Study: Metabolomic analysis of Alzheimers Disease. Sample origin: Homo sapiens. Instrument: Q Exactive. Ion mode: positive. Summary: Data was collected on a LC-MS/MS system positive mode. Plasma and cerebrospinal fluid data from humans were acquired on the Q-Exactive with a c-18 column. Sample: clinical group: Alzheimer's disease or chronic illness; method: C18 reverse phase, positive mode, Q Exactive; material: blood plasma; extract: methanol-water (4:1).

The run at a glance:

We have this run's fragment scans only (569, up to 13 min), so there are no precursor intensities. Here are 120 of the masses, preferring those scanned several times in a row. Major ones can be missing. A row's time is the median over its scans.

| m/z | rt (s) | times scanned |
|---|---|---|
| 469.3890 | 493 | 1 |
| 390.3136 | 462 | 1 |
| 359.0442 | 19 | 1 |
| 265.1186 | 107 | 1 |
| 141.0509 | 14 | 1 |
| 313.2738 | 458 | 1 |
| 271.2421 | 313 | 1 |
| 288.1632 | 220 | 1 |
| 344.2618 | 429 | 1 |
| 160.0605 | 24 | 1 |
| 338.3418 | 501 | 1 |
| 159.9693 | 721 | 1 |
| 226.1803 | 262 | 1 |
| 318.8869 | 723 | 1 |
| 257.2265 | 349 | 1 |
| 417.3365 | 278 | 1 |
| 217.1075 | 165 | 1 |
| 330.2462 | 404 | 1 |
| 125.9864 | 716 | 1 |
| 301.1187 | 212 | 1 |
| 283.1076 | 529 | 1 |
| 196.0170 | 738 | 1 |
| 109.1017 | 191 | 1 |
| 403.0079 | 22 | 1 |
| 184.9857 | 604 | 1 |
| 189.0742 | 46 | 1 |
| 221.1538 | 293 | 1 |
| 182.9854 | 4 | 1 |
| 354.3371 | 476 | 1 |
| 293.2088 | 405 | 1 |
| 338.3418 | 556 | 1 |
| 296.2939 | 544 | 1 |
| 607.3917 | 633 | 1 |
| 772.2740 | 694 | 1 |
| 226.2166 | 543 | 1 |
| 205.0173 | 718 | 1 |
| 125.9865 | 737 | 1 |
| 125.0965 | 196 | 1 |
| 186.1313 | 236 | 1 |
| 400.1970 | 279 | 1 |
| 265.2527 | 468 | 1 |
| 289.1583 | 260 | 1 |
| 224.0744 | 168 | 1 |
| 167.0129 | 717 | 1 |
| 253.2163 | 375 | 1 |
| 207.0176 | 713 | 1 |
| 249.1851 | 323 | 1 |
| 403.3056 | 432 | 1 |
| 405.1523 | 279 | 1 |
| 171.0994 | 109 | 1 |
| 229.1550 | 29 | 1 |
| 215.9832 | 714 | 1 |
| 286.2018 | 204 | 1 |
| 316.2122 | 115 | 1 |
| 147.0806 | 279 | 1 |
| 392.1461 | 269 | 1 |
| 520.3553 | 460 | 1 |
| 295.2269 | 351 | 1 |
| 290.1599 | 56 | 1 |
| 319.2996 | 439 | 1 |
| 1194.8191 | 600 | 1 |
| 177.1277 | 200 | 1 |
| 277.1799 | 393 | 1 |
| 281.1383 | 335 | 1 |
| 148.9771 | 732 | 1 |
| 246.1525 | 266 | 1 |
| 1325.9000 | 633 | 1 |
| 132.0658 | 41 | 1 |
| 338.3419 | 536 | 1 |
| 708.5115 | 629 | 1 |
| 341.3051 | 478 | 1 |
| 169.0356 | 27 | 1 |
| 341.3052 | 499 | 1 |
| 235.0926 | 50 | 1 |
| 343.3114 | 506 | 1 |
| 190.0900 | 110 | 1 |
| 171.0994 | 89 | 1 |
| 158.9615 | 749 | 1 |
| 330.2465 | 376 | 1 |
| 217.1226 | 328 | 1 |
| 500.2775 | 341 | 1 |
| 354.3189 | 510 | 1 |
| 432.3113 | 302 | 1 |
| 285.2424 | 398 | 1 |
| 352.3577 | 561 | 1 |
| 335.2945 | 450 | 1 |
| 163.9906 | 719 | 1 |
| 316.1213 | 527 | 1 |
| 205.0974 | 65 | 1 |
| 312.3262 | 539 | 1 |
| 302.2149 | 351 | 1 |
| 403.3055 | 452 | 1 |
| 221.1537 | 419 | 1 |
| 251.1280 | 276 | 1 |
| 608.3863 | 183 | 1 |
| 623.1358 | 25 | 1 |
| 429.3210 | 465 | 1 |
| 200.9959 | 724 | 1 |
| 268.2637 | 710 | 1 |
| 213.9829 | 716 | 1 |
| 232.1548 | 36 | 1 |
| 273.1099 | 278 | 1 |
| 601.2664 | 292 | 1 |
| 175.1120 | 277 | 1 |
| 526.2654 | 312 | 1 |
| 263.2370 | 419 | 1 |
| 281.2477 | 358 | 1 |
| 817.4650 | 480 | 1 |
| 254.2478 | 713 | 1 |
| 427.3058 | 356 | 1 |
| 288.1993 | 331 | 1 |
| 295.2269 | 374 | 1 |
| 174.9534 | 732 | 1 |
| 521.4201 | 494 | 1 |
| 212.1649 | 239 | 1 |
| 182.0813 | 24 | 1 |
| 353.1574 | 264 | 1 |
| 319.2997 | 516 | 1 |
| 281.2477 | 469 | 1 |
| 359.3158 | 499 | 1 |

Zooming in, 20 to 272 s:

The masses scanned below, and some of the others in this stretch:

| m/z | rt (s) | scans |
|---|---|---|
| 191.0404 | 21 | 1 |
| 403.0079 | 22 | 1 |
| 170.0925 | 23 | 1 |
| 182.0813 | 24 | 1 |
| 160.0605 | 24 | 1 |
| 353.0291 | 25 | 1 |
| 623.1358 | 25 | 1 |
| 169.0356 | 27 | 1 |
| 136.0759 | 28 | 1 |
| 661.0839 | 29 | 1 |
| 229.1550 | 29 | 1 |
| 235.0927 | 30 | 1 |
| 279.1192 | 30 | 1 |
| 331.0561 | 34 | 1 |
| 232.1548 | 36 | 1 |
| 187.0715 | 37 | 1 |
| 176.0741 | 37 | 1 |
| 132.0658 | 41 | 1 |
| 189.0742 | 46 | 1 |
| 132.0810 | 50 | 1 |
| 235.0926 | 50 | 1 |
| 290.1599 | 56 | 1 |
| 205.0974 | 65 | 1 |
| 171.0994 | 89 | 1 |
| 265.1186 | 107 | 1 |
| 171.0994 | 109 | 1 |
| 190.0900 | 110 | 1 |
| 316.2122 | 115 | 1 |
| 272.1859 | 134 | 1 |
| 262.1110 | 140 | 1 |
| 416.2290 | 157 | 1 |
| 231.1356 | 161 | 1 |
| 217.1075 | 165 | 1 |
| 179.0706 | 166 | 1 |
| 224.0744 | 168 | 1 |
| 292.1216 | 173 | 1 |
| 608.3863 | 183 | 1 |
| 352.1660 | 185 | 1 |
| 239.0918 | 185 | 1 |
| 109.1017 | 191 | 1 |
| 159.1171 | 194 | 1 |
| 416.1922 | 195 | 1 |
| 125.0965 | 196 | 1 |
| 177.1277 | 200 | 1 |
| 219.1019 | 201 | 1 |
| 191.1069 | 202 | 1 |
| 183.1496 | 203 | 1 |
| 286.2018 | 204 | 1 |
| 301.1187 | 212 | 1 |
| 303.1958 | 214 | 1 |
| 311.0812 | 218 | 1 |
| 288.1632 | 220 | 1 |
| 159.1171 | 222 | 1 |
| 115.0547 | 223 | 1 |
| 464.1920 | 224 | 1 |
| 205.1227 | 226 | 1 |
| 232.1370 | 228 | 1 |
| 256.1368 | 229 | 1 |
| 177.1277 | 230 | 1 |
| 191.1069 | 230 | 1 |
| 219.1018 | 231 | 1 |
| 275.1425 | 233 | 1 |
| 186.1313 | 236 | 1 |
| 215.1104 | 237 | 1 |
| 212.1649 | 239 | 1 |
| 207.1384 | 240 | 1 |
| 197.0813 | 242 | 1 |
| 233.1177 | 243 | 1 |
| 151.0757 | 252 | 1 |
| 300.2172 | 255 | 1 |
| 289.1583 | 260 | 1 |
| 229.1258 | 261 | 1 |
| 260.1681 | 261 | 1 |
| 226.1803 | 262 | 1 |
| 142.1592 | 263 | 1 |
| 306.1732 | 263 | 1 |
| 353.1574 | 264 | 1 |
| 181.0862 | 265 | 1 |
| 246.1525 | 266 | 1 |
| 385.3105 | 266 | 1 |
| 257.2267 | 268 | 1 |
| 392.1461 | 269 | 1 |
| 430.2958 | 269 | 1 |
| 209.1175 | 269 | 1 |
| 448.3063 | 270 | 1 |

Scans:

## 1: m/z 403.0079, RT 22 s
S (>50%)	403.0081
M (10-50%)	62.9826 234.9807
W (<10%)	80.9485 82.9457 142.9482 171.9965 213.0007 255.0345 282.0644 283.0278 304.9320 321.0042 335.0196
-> Likely inorganic or metal-containing ion. Estimated probability 0.80.

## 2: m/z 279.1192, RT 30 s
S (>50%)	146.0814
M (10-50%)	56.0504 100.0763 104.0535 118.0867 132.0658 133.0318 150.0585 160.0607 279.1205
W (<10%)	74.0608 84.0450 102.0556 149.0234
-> Likely Hydroxyethylethylenediaminetriacetic acid, O=C(O)CN(CCO)CCN(CC(=O)O)CC(=O)O (C10H18N2O7, [M+H]+). Estimated probability 0.78.
Annotated peaks:
- 56.0504: C3H6N+
- 74.0608: C3H8NO+
- 84.0450: C4H6NO+
- 100.0763: C5H10NO+
- 102.0556: C4H8NO2+
- 118.0867: C5H12NO2+
- 132.0658: C5H10NO3+ from *CN(CCO)CC(=O)O
- 146.0814: C6H12NO3+ from *CCN(CCO)CC(=O)O
- 149.0234: C8H5O3+
- 160.0607: C6H10NO4+ from *CCN(CC(=O)O)CC(=O)O
- 279.1205: C10H19N2O7+ precursor
Chance of each structure for C10H18N2O7 [M+H]+:
- Hydroxyethylethylenediaminetriacetic acid, O=C(O)CN(CCO)CCN(CC(=O)O)CC(=O)O 0.78
- other 0.22

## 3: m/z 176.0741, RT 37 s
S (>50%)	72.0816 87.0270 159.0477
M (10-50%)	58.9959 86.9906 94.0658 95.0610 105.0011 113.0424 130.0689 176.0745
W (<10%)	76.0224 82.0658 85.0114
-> C7H14NO2S+; most likely C7H13NO2S as [M+H]+. No structure assigned. Estimated probability 0.98.
Annotated peaks:
- 58.9959: C2H3S+
- 72.0816: C4H10N+
- 76.0224: C2H6NS+
- 82.0658: C5H8N+ (loss of C2H6O2S)
- 85.0114: C4H5S+ (loss of C3H9NO2)
- 86.9906: C3H3OS+ (loss of C4H11NO)
- 87.0270: C4H7S+ (loss of C3H7NO2)
- 94.0658: C6H8N+
- 105.0011: C3H5O2S+ (loss of C4H9N)
- 113.0424: C6H9S+ (loss of CH5NO2)
- 130.0689: C6H12NS+ (loss of CH2O2)
- 159.0477: C7H11O2S+ (loss of NH3)
- 176.0745: C7H14NO2S+ precursor
Chance of each structure for C7H13NO2S [M+H]+:
- 2-propyl-1,3-thiazolidine-4-carboxylic acid, CCCC1NC(C(=O)O)CS1 0.42
- 2-propan-2-yl-1,3-thiazolidine-4-carboxylic acid, CC(C)C1NC(C(=O)O)CS1 0.15
- other 0.43

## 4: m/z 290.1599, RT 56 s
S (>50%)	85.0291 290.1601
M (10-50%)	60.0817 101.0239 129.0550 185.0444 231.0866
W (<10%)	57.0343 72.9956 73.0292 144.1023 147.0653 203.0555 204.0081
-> [M+H]+ of CAR 6:1;O2, C13H23NO6 (rule-based lipid annotation).
Annotated peaks:
- 60.0817: C3H10N+
- 85.0291: C4H5O2+
- 101.0239: C4H5O3+
- 129.0550: C6H9O3+
- 144.1023: C7H14NO2+
- 147.0653: C6H11O4+
- 231.0866: C10H15O6+ (loss of C3H9N)
- 290.1601: C13H24NO6+ precursor

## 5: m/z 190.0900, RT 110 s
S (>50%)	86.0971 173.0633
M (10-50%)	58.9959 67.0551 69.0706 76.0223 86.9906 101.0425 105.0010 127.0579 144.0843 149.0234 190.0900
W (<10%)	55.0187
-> C8H16NO2S+; most likely C8H15NO2S as [M+H]+. No structure assigned. Estimated probability 1.00.
Annotated peaks:
- 55.0187: C3H3O+
- 58.9959: C2H3S+
- 67.0551: C5H7+
- 69.0706: C5H9+
- 76.0223: C2H6NS+
- 86.0971: C5H12N+
- 86.9906: C3H3OS+
- 101.0425: C5H9S+ (loss of C3H7NO2)
- 105.0010: C3H5O2S+ (loss of C5H11N)
- 127.0579: C7H11S+ (loss of CH5NO2)
- 144.0843: C7H14NS+ (loss of CH2O2)
- 173.0633: C8H13O2S+ (loss of NH3)
- 190.0900: C8H16NO2S+ precursor
Chance of each structure for C8H15NO2S [M+H]+:
- 2-(2-methylpropyl)-1,3-thiazolidine-4-carboxylic acid, CC(C)CC1NC(C(=O)O)CS1 0.35
- 2-butyl-1,3-thiazolidine-4-carboxylic acid, CCCCC1NC(C(=O)O)CS1 0.17
- 2-butan-2-yl-1,3-thiazolidine-4-carboxylic acid, CCC(C)C1NC(C(=O)O)CS1 0.03
- other 0.45

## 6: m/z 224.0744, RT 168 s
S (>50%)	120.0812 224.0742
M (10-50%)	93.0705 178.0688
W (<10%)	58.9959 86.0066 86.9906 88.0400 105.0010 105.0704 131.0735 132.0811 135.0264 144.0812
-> C11H14NO2S+; most likely C11H13NO2S as [M+H]+. No structure assigned. Estimated probability 0.99.
Annotated peaks:
- 58.9959: C2H3S+
- 86.0066: C3H4NS+
- 86.9906: C3H3OS+
- 88.0400: C3H6NO2+
- 93.0705: C7H9+
- 105.0010: C3H5O2S+
- 105.0704: C8H9+
- 120.0812: C8H10N+
- 132.0811: C9H10N+ (loss of C2H4O2S)
- 135.0264: C8H7S+ (loss of C3H7NO2)
- 144.0812: C10H10N+ (loss of CH4O2S)
- 178.0688: C10H12NS+ (loss of CH2O2)
- 224.0742: C11H14NO2S+ precursor
Chance of each structure for C11H13NO2S [M+H]+:
- 2-(4-methylphenyl)-1,3-thiazolidine-4-carboxylic acid, Cc1ccc(C2NC(C(=O)O)CS2)cc1 0.40
- 2-(2-methylphenyl)-1,3-thiazolidine-4-carboxylic acid, Cc1ccccc1C1NC(C(=O)O)CS1 0.05
- 2-(3-methylphenyl)-1,3-thiazolidine-4-carboxylic acid, Cc1cccc(C2NC(C(=O)O)CS2)c1 0.05
- other 0.50

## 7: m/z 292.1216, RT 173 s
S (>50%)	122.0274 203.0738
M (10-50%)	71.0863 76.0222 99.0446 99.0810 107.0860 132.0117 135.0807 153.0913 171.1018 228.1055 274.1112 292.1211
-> C12H22NO5S+; most likely C12H21NO5S as [M+H]+. No structure assigned. Estimated probability 0.99.
Annotated peaks:
- 71.0863: C5H11+
- 76.0222: C2H6NS+
- 99.0446: C5H7O2+
- 99.0810: C6H11O+
- 107.0860: C8H11+
- 122.0274: C3H8NO2S+
- 132.0117: C4H6NO2S+
- 135.0807: C9H11O+
- 153.0913: C9H13O2+
- 171.1018: C9H15O3+
- 203.0738: C9H15O3S+ (loss of C3H7NO2)
- 228.1055: C11H18NO2S+ (loss of CH2O2 + H2O)
- 274.1112: C12H20NO4S+ (loss of H2O)
- 292.1211: C12H22NO5S+ precursor

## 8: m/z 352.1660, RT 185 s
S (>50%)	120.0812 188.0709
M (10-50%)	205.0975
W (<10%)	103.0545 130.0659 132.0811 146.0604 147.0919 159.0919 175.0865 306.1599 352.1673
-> [M+H]+ of H-phe-trp-oh (C20H21N3O3); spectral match. c1(CC(NC(=O)C(N)Cc2ccccc2)C(=O)O)c[nH]c2ccccc12.
Annotated peaks:
- 103.0545: C8H7+
- 120.0812: C8H10N+ phenylalanine immonium
- 130.0659: C9H8N+ indolylmethyl (quinolinium)
- 146.0604: C9H8NO+
- 159.0919: C10H11N2+ tryptophan immonium
- 175.0865: C10H11N2O+
- 188.0709: C11H10NO2+ from *C(Cc1c[nH]c2ccccc12)C(=O)O
- 205.0975: C11H13N2O2+ from *NC(Cc1c[nH]c2ccccc12)C(=O)O
- 352.1673: C20H22N3O3+ precursor

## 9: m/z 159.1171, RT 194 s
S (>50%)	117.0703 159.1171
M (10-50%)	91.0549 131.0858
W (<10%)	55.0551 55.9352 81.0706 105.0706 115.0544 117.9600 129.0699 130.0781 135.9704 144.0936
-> Composition C12H15+; not identified further. Estimated probability 0.99.
Annotated peaks:
- 55.0551: C4H7+
- 91.0549: C7H7+ (loss of C5H8)
- 117.0703: C9H9+ (loss of C3H6)
- 131.0858: C10H11+ (loss of C2H4)
- 159.1171: C12H15+ precursor

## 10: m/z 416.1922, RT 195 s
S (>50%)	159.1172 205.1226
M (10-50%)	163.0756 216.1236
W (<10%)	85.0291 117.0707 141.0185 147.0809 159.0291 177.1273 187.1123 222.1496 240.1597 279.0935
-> C19H30NO9+; most likely C19H26O9 as [M+NH4]+. No structure assigned. Estimated probability 0.97.
Annotated peaks:
- 85.0291: C4H5O2+
- 141.0185: C6H5O4+
- 147.0809: C10H11O+
- 159.1172: C12H15+
- 163.0756: C10H11O2+
- 177.1273: C12H17O+
- 187.1123: C13H15O+
- 205.1226: C13H17O2+
- 216.1236: C10H18NO4+
- 240.1597: C13H22NO3+

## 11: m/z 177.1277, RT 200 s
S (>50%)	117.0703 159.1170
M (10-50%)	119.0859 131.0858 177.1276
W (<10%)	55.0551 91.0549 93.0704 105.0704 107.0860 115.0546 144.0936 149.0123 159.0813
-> Composition C12H17O+; not identified further. Estimated probability 1.00.
Annotated peaks:
- 55.0551: C4H7+
- 91.0549: C7H7+ (loss of C5H10O)
- 105.0704: C8H9+ (loss of C4H8O)
- 107.0860: C8H11+ (loss of C4H6O)
- 117.0703: C9H9+ (loss of C3H8O)
- 119.0859: C9H11+ (loss of C3H6O)
- 131.0858: C10H11+ (loss of C2H6O)
- 159.1170: C12H15+ (loss of H2O)
- 177.1276: C12H17O+ precursor

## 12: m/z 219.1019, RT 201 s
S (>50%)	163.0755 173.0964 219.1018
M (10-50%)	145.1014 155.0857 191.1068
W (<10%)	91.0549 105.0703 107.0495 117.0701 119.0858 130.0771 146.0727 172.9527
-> Composition C13H15O3+; not identified further. Estimated probability 1.00. Likely class: Phenylpropanoic acids.
Annotated peaks:
- 107.0495: C7H7O+
- 117.0701: C9H9+
- 145.1014: C11H13+ (loss of C2H2O3)
- 155.0857: C12H11+ (loss of CH2O2 + H2O)
- 163.0755: C10H11O2+ (loss of C3H4O)
- 173.0964: C12H13O+ (loss of CH2O2)
- 191.1068: C12H15O2+ (loss of CO)
- 219.1018: C13H15O3+ precursor

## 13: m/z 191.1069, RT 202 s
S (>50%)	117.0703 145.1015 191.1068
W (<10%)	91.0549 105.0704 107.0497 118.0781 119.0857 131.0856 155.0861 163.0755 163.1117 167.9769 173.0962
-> Composition C12H15O2+; not identified further. Possibly formed in the source. Estimated probability 1.00.
Annotated peaks:
- 91.0549: C7H7+
- 107.0497: C7H7O+ (loss of C5H8O)
- 117.0703: C9H9+ (loss of C3H6O2)
- 145.1015: C11H13+ (loss of CH2O2)
- 163.0755: C10H11O2+ (loss of C2H4)
- 173.0962: C12H13O+ (loss of H2O)
- 191.1068: C12H15O2+ precursor

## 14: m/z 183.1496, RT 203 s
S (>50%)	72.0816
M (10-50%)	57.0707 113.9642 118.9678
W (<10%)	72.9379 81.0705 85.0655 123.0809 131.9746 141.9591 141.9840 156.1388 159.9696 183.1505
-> C10H19N2O+; most likely C10H18N2O as [M+H]+. No structure assigned. Estimated probability 0.97.
Annotated peaks:
- 57.0707: C4H9+
- 72.0816: C4H10N+
- 156.1388: C9H18NO+ (loss of HCN)
- 183.1505: C10H19N2O+ precursor

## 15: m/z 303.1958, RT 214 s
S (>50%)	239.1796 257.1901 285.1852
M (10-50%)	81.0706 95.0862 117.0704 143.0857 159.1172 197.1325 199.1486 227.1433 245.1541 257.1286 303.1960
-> Composition C19H27O3+; not identified further. Estimated probability 1.00.
Annotated peaks:
- 81.0706: C6H9+
- 95.0862: C7H11+
- 117.0704: C9H9+
- 143.0857: C11H11+
- 159.1172: C12H15+
- 197.1325: C15H17+
- 199.1486: C15H19+
- 227.1433: C16H19O+ (loss of C3H8O2)
- 239.1796: C18H23+ (loss of CH2O2 + H2O)
- 245.1541: C16H21O2+ (loss of C3H6O)
- 257.1901: C18H25O+ (loss of CH2O2)
- 285.1852: C19H25O2+ (loss of H2O)
- 303.1960: C19H27O3+ precursor

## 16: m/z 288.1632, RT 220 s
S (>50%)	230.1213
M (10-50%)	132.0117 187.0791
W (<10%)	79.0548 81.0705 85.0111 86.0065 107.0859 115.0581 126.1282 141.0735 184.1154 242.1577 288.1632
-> C14H26NO3S+; most likely C14H25NO3S as [M+H]+. No structure assigned. Estimated probability 0.97.
Annotated peaks:
- 81.0705: C6H9+
- 86.0065: C3H4NS+
- 132.0117: C4H6NO2S+
- 184.1154: C10H18NS+
- 187.0791: C9H15O2S+
- 230.1213: C11H20NO2S+ (loss of C3H6O)
- 288.1632: C14H26NO3S+ precursor

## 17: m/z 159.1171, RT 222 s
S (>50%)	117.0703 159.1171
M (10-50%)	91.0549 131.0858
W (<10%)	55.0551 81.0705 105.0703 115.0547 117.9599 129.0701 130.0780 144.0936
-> Composition C12H15+; not identified further. Possibly formed in the source. Estimated probability 0.99.
Annotated peaks:
- 55.0551: C4H7+
- 91.0549: C7H7+ (loss of C5H8)
- 115.0547: C9H7+ (loss of C3H8)
- 117.0703: C9H9+ (loss of C3H6)
- 131.0858: C10H11+ (loss of C2H4)
- 159.1171: C12H15+ precursor

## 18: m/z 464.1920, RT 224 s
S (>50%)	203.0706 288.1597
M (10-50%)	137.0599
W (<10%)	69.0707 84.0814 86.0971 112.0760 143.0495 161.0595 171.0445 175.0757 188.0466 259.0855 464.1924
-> Composition C23H30NO9+; not identified further. Estimated probability 1.00. Likely class: Organooxygen compounds.
Annotated peaks:
- 112.0760: C6H10NO+
- 137.0599: C8H9O2+
- 203.0706: C12H11O3+
- 288.1597: C17H22NO3+
- 464.1924: C23H30NO9+ precursor

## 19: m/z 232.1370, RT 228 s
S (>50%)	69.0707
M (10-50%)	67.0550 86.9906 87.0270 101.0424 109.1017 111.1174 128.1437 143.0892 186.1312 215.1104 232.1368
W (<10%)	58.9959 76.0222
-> C11H22NO2S+; most likely C11H21NO2S as [M+H]+. No structure assigned. Estimated probability 0.95. Likely class: Carboxylic acids and derivatives.
Annotated peaks:
- 58.9959: C2H3S+
- 67.0550: C5H7+
- 69.0707: C5H9+
- 76.0222: C2H6NS+
- 86.9906: C3H3OS+
- 87.0270: C4H7S+
- 101.0424: C5H9S+
- 109.1017: C8H13+
- 111.1174: C8H15+
- 128.1437: C8H18N+
- 143.0892: C8H15S+ (loss of C3H7NO2)
- 186.1312: C10H20NS+ (loss of CH2O2)
- 215.1104: C11H19O2S+ (loss of NH3)
- 232.1368: C11H22NO2S+ precursor
Chance of each structure for C11H21NO2S [M+H]+:
- 2-heptan-3-yl-1,3-thiazolidine-4-carboxylic acid, CCCCC(CC)C1NC(C(=O)O)CS1 0.29
- 2-heptyl-1,3-thiazolidine-4-carboxylic acid, CCCCCCCC1NC(C(=O)O)CS1 0.18
- CCCCCC(C)C1NC(C(=O)O)CS1 (in silico) 0.03
- other 0.50

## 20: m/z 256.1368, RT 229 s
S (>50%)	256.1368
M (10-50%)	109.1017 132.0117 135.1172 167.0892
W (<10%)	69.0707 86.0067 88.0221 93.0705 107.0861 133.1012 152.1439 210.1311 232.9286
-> Composition C13H22NO2S+; not identified further. Estimated probability 0.99. Likely class: Carboxylic acids and derivatives.
Annotated peaks:
- 69.0707: C5H9+
- 86.0067: C3H4NS+
- 88.0221: C3H6NS+
- 93.0705: C7H9+
- 107.0861: C8H11+
- 109.1017: C8H13+
- 132.0117: C4H6NO2S+
- 133.1012: C10H13+
- 135.1172: C10H15+
- 152.1439: C10H18N+
- 167.0892: C10H15S+ (loss of C3H7NO2)
- 210.1311: C12H20NS+ (loss of CH2O2)
- 256.1368: C13H22NO2S+ precursor

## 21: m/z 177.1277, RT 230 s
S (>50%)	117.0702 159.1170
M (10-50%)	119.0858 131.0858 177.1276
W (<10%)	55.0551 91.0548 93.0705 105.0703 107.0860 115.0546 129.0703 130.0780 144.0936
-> Composition C12H17O+; not identified further. Estimated probability 1.00.
Annotated peaks:
- 55.0551: C4H7+
- 91.0548: C7H7+ (loss of C5H10O)
- 105.0703: C8H9+ (loss of C4H8O)
- 107.0860: C8H11+ (loss of C4H6O)
- 117.0702: C9H9+ (loss of C3H8O)
- 119.0858: C9H11+ (loss of C3H6O)
- 131.0858: C10H11+ (loss of C2H6O)
- 159.1170: C12H15+ (loss of H2O)
- 177.1276: C12H17O+ precursor

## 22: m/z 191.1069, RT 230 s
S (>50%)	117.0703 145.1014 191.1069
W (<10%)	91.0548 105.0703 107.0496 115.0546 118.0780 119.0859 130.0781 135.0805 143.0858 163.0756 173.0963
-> Composition C12H15O2+; not identified further. Possibly formed in the source. Estimated probability 1.00.
Annotated peaks:
- 91.0548: C7H7+
- 107.0496: C7H7O+ (loss of C5H8O)
- 117.0703: C9H9+ (loss of C3H6O2)
- 145.1014: C11H13+ (loss of CH2O2)
- 163.0756: C10H11O2+ (loss of C2H4)
- 191.1069: C12H15O2+ precursor

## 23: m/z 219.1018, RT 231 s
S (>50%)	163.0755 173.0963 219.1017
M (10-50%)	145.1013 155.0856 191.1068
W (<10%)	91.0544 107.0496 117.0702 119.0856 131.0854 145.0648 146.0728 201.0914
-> Composition C13H15O3+; not identified further. Estimated probability 1.00.
Annotated peaks:
- 107.0496: C7H7O+
- 117.0702: C9H9+
- 145.1013: C11H13+ (loss of C2H2O3)
- 155.0856: C12H11+ (loss of CH2O2 + H2O)
- 163.0755: C10H11O2+ (loss of C3H4O)
- 173.0963: C12H13O+ (loss of CH2O2)
- 191.1068: C12H15O2+ (loss of CO)
- 219.1017: C13H15O3+ precursor

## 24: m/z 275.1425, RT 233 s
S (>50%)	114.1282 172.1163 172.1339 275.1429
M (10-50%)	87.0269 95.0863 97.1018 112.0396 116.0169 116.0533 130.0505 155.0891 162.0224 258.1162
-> C12H23N2O3S+; most likely C12H22N2O3S as [M+H]+. No structure assigned. Estimated probability 0.95.
Annotated peaks:
- 87.0269: C4H7S+
- 95.0863: C7H11+
- 97.1018: C7H13+
- 112.0396: C5H6NO2+
- 114.1282: C7H16N+
- 116.0169: C4H6NOS+
- 116.0533: C5H10NS+
- 130.0505: C5H8NO3+
- 155.0891: C9H15S+
- 162.0224: C5H8NO3S+
- 172.1163: C9H18NS+
- 172.1339: C9H18NO2+
- 258.1162: C12H20NO3S+ (loss of NH3)
- 275.1429: C12H23N2O3S+ precursor
Chance of each structure for C12H22N2O3S [M+H]+:
- CCCCCCC1NC(C(=O)NCC(=O)O)CS1 (in silico) 0.19
- other 0.81

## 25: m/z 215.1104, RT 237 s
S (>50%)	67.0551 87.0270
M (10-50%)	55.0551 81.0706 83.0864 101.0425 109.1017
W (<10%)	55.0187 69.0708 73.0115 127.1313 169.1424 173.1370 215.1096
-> Composition C11H19O2S+; not identified further. Estimated probability 0.94.
Annotated peaks:
- 55.0187: C3H3O+
- 55.0551: C4H7+
- 67.0551: C5H7+
- 69.0708: C5H9+
- 73.0115: C3H5S+
- 81.0706: C6H9+
- 83.0864: C6H11+
- 87.0270: C4H7S+
- 101.0425: C5H9S+
- 109.1017: C8H13+
- 215.1096: C11H19O2S+ precursor
Chance of each structure for C11H18O2S [M+H]+:
- C=CC(=O)OCCCCCCC1CS1 (in silico) 0.11
- other 0.89

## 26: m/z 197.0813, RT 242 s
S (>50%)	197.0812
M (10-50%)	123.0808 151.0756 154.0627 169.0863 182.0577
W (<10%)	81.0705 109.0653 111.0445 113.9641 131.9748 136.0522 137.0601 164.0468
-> C10H13O4+; most likely C10H12O4 as [M+H]+. No structure assigned. Estimated probability 0.98.
Annotated peaks:
- 81.0705: C6H9+
- 109.0653: C7H9O+ (loss of C3H4O3)
- 111.0445: C6H7O2+ (loss of C4H6O2)
- 123.0808: C8H11O+ (loss of C2H2O3)
- 136.0522: C8H8O2+•
- 137.0601: C8H9O2+ (loss of C2H4O2)
- 151.0756: C9H11O2+ (loss of CH2O2)
- 154.0627: C8H10O3+•
- 169.0863: C9H13O3+ (loss of CO)
- 182.0577: C9H10O4+•
- 197.0812: C10H13O4+ precursor
Chance of each structure for C10H12O4 [M+H]+:
- 2,6-dimethoxy-3,5-dimethylcyclohexa-2,5-diene-1,4-dione, COC1=C(C)C(=O)C(C)=C(OC)C1=O 0.07
- Aurantiogliocladin, COC1=C(OC)C(=O)C(C)=C(C)C1=O 0.05
- 4,5-dimethoxy-3,6-dimethylcyclohexa-3,5-diene-1,2-dione, COC1=C(C)C(=O)C(=O)C(C)=C1OC 0.04
- other 0.84

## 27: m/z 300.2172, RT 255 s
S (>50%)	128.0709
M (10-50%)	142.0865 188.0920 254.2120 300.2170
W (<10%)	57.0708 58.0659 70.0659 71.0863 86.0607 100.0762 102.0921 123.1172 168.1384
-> C16H30NO4+; most likely C16H29NO4 as [M+H]+. No structure assigned. Estimated probability 0.99.
Annotated peaks:
- 57.0708: C4H9+
- 71.0863: C5H11+
- 86.0607: C4H8NO+
- 100.0762: C5H10NO+
- 123.1172: C9H15+
- 128.0709: C6H10NO2+
- 142.0865: C7H12NO2+
- 188.0920: C8H14NO4+
- 254.2120: C15H28NO2+ (loss of CH2O2)
- 300.2170: C16H30NO4+ precursor
Chance of each structure for C16H29NO4 [M+H]+:
- 4-(2-ethylhexoxy)-4-oxo-2-pyrrolidin-1-ylbutanoic acid, CCCCC(CC)COC(=O)CC(C(=O)O)N1CCCC1 0.22
- CCCCC(CC)COC(=O)CCN1CCCC1C(=O)O (in silico) 0.08
- other 0.70

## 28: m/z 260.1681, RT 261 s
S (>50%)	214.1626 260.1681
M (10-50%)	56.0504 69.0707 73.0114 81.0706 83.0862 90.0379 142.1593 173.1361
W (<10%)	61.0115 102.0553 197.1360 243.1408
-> Composition C13H26NO2S+; not identified further. Estimated probability 0.99.
Annotated peaks:
- 56.0504: C3H6N+
- 61.0115: C2H5S+
- 69.0707: C5H9+
- 73.0114: C3H5S+
- 81.0706: C6H9+
- 83.0862: C6H11+
- 90.0379: C3H8NS+
- 102.0553: C4H8NO2+
- 142.1593: C9H20N+
- 173.1361: C10H21S+ (loss of C3H5NO2)
- 197.1360: C12H21S+ (loss of CH5NO2)
- 214.1626: C12H24NS+ (loss of CH2O2)
- 260.1681: C13H26NO2S+ precursor

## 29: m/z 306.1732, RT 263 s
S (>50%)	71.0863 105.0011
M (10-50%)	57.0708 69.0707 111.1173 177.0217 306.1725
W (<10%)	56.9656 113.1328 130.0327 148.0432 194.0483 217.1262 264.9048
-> Composition C14H28NO4S+; not identified further. Estimated probability 1.00.
Annotated peaks:
- 57.0708: C4H9+
- 69.0707: C5H9+
- 71.0863: C5H11+
- 105.0011: C3H5O2S+
- 111.1173: C8H15+
- 113.1328: C8H17+
- 130.0327: C5H8NOS+
- 148.0432: C5H10NO2S+
- 177.0217: C6H9O4S+
- 194.0483: C6H12NO4S+
- 217.1262: C11H21O2S+ (loss of C3H7NO2)
- 306.1725: C14H28NO4S+ precursor

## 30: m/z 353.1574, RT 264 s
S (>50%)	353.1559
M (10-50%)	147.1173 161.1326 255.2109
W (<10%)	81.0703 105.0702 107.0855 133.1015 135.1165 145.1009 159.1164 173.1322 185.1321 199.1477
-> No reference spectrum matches. No confident formula. Fragments with one fitting formula: 147.1173 C11H15+, 133.1015 C10H13+, 107.0855 C8H11+, 105.0702 C8H9+, 81.0703 C6H9+.

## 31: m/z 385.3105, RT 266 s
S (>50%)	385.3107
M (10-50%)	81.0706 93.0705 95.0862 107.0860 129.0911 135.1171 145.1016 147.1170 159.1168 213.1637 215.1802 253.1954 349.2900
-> Composition C26H41O2+; not identified further. Estimated probability 1.00. Likely class: Steroids and steroid derivatives.
Annotated peaks:
- 81.0706: C6H9+
- 93.0705: C7H9+
- 95.0862: C7H11+
- 107.0860: C8H11+
- 129.0911: C7H13O2+
- 135.1171: C10H15+
- 145.1016: C11H13+
- 147.1170: C11H15+
- 159.1168: C12H15+
- 213.1637: C16H21+
- 215.1802: C16H23+
- 253.1954: C19H25+
- 349.2900: C26H37+ (loss of 2 H2O)
- 385.3107: C26H41O2+ precursor

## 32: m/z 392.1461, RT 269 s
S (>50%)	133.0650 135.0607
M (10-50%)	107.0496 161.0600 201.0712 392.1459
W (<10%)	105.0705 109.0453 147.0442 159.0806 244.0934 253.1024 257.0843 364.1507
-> [M+H-H2O]+ of Ezetimibe (C24H21F2NO3); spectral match. O=C1C(CCC(O)c2ccc(F)cc2)C(c2ccc(O)cc2)N1c1ccc(F)cc1.
Annotated peaks:
- 107.0496: C7H7O+
- 109.0453: C7H6F+ fluorobenzyl
- 133.0650: C9H9O+
- 135.0607: C9H8F+
- 147.0442: C9H7O2+
- 161.0600: C10H9O2+
- 244.0934: C15H12F2N+
- 392.1459: C24H20F2NO2+ precursor

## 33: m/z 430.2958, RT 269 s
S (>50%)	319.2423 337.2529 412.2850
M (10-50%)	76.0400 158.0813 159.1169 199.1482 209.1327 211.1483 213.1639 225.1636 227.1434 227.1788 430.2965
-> Composition C26H40NO4+; not identified further. Estimated probability 1.00.
Annotated peaks:
- 76.0400: C2H6NO2+
- 158.0813: C7H12NO3+
- 159.1169: C12H15+
- 199.1482: C15H19+
- 209.1327: C16H17+
- 211.1483: C16H19+
- 213.1639: C16H21+
- 227.1434: C16H19O+
- 319.2423: C24H31+
- 337.2529: C24H33O+ (loss of C2H7NO3)
- 412.2850: C26H38NO3+ (loss of H2O)
- 430.2965: C26H40NO4+ precursor

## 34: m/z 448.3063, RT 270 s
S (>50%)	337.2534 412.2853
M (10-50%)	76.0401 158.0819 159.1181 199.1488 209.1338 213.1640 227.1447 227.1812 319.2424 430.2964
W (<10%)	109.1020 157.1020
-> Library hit: glycocholic acid; C26H43NO6; [M+H-H2O]+; C1(O)CC2C(C(O)CC3CC(O)CCC32C)C2CCC(C(C)CCC(O)=NCC(=O)O)C12C.
Annotated peaks:
- 76.0401: C2H6NO2+
- 109.1020: C8H13+
- 157.1020: C12H13+
- 158.0819: C7H12NO3+ from *C(C)CCC(O)=NCC(=O)O
- 159.1181: C12H15+
- 199.1488: C15H19+
- 209.1338: C16H17+
- 213.1640: C16H21+
- 227.1447: C16H19O+
- 227.1812: C17H23+
- 319.2424: C24H31+
- 337.2534: C24H33O+
- 412.2853: C26H38NO3+ (loss of 2 H2O)
- 430.2964: C26H40NO4+ (loss of H2O)

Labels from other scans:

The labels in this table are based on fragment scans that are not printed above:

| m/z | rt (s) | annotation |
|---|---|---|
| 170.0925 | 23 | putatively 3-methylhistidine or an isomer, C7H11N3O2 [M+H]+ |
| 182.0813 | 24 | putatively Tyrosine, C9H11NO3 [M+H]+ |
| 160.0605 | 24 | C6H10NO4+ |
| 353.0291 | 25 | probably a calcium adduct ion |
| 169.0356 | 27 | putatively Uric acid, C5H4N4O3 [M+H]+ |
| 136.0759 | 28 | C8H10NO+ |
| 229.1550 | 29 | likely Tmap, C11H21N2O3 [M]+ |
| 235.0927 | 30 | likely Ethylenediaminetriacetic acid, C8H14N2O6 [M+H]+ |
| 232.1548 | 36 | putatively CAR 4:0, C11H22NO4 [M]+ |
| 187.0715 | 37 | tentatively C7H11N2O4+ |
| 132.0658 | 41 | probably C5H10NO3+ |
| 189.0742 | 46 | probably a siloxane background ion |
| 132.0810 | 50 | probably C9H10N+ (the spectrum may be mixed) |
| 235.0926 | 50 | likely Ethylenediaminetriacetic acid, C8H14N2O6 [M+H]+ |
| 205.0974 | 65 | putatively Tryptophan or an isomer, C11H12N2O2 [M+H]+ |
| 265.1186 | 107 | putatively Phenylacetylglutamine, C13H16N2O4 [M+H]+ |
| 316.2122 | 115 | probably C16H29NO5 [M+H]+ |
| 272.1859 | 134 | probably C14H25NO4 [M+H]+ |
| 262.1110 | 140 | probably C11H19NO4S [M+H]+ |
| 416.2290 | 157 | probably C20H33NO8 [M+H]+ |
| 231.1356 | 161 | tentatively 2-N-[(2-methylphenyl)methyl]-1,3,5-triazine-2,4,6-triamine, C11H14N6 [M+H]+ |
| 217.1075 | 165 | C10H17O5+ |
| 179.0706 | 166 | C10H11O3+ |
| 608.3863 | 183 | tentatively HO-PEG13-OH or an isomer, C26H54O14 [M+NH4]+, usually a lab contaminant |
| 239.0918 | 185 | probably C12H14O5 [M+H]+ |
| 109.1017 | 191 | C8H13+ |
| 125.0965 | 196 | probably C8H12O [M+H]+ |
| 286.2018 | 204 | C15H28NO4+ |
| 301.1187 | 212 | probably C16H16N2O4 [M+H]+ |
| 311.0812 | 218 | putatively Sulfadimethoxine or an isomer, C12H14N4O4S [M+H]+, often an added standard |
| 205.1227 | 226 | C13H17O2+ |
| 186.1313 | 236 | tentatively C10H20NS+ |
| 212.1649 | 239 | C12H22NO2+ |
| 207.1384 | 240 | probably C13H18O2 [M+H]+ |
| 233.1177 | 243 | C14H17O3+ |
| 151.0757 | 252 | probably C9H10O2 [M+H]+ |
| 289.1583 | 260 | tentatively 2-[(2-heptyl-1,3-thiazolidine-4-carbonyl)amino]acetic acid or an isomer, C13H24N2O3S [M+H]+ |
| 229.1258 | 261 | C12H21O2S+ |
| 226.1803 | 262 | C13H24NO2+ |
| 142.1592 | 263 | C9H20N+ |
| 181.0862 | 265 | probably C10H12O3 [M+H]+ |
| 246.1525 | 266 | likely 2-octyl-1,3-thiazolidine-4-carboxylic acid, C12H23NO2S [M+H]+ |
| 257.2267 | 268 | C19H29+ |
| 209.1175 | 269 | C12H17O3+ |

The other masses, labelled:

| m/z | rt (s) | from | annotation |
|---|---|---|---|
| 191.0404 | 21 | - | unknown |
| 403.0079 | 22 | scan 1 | probably an inorganic or metal-containing ion |
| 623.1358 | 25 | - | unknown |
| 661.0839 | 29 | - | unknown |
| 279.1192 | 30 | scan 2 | likely Hydroxyethylethylenediaminetriacetic acid, C10H18N2O7 [M+H]+, usually a lab contaminant |
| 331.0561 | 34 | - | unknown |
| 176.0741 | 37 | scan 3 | probably C7H13NO2S [M+H]+ |
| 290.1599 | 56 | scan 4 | CAR 6:1;O2, C13H23NO6 [M+H]+ |
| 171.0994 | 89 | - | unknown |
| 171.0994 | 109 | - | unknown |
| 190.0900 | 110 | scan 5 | probably C8H15NO2S [M+H]+ |
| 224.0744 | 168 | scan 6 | probably C11H13NO2S [M+H]+ |
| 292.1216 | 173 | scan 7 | probably C12H21NO5S [M+H]+ |
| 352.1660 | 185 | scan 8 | putatively H-phe-trp-oh, C20H21N3O3 [M+H]+ |
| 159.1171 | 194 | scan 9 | C12H15+ |
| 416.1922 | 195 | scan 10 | probably C19H26O9 [M+NH4]+ |
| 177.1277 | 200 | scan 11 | C12H17O+ |
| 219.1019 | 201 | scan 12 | C13H15O3+ |
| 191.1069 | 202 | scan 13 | C12H15O2+ |
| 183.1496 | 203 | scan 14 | probably C10H18N2O [M+H]+ |
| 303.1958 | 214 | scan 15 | C19H27O3+ |
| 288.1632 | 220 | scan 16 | probably C14H25NO3S [M+H]+ |
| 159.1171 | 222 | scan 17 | C12H15+ |
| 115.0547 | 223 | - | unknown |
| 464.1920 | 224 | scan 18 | C23H30NO9+ |
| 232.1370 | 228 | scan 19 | probably C11H21NO2S [M+H]+ |
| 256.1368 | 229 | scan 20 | C13H22NO2S+ |
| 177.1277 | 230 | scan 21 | C12H17O+ |
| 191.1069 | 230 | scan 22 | C12H15O2+ |
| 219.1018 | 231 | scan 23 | C13H15O3+ |
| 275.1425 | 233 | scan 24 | probably C12H22N2O3S [M+H]+ |
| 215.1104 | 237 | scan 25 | C11H19O2S+ |
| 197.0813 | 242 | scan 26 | probably C10H12O4 [M+H]+ |
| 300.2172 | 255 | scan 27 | probably C16H29NO4 [M+H]+ |
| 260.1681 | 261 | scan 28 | C13H26NO2S+ |
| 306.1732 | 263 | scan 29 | C14H28NO4S+ |
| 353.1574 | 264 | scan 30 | unknown |
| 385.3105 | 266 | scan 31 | C26H41O2+ |
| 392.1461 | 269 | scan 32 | putatively Ezetimibe, C24H21F2NO3 [M+H-H2O]+ |
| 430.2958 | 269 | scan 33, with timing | probably [M+H-2H2O]+ of the molecule that gives 448.3063 (putatively glycocholic acid) |
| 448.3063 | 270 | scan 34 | putatively glycocholic acid, C26H43NO6 [M+H-H2O]+ |

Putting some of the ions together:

- At 270 s, 2 masses probably come from one molecule, putatively glycocholic acid (C26H43NO6): 448.3063 [M+H-H2O]+ and 430.2958 [M+H-2H2O]+.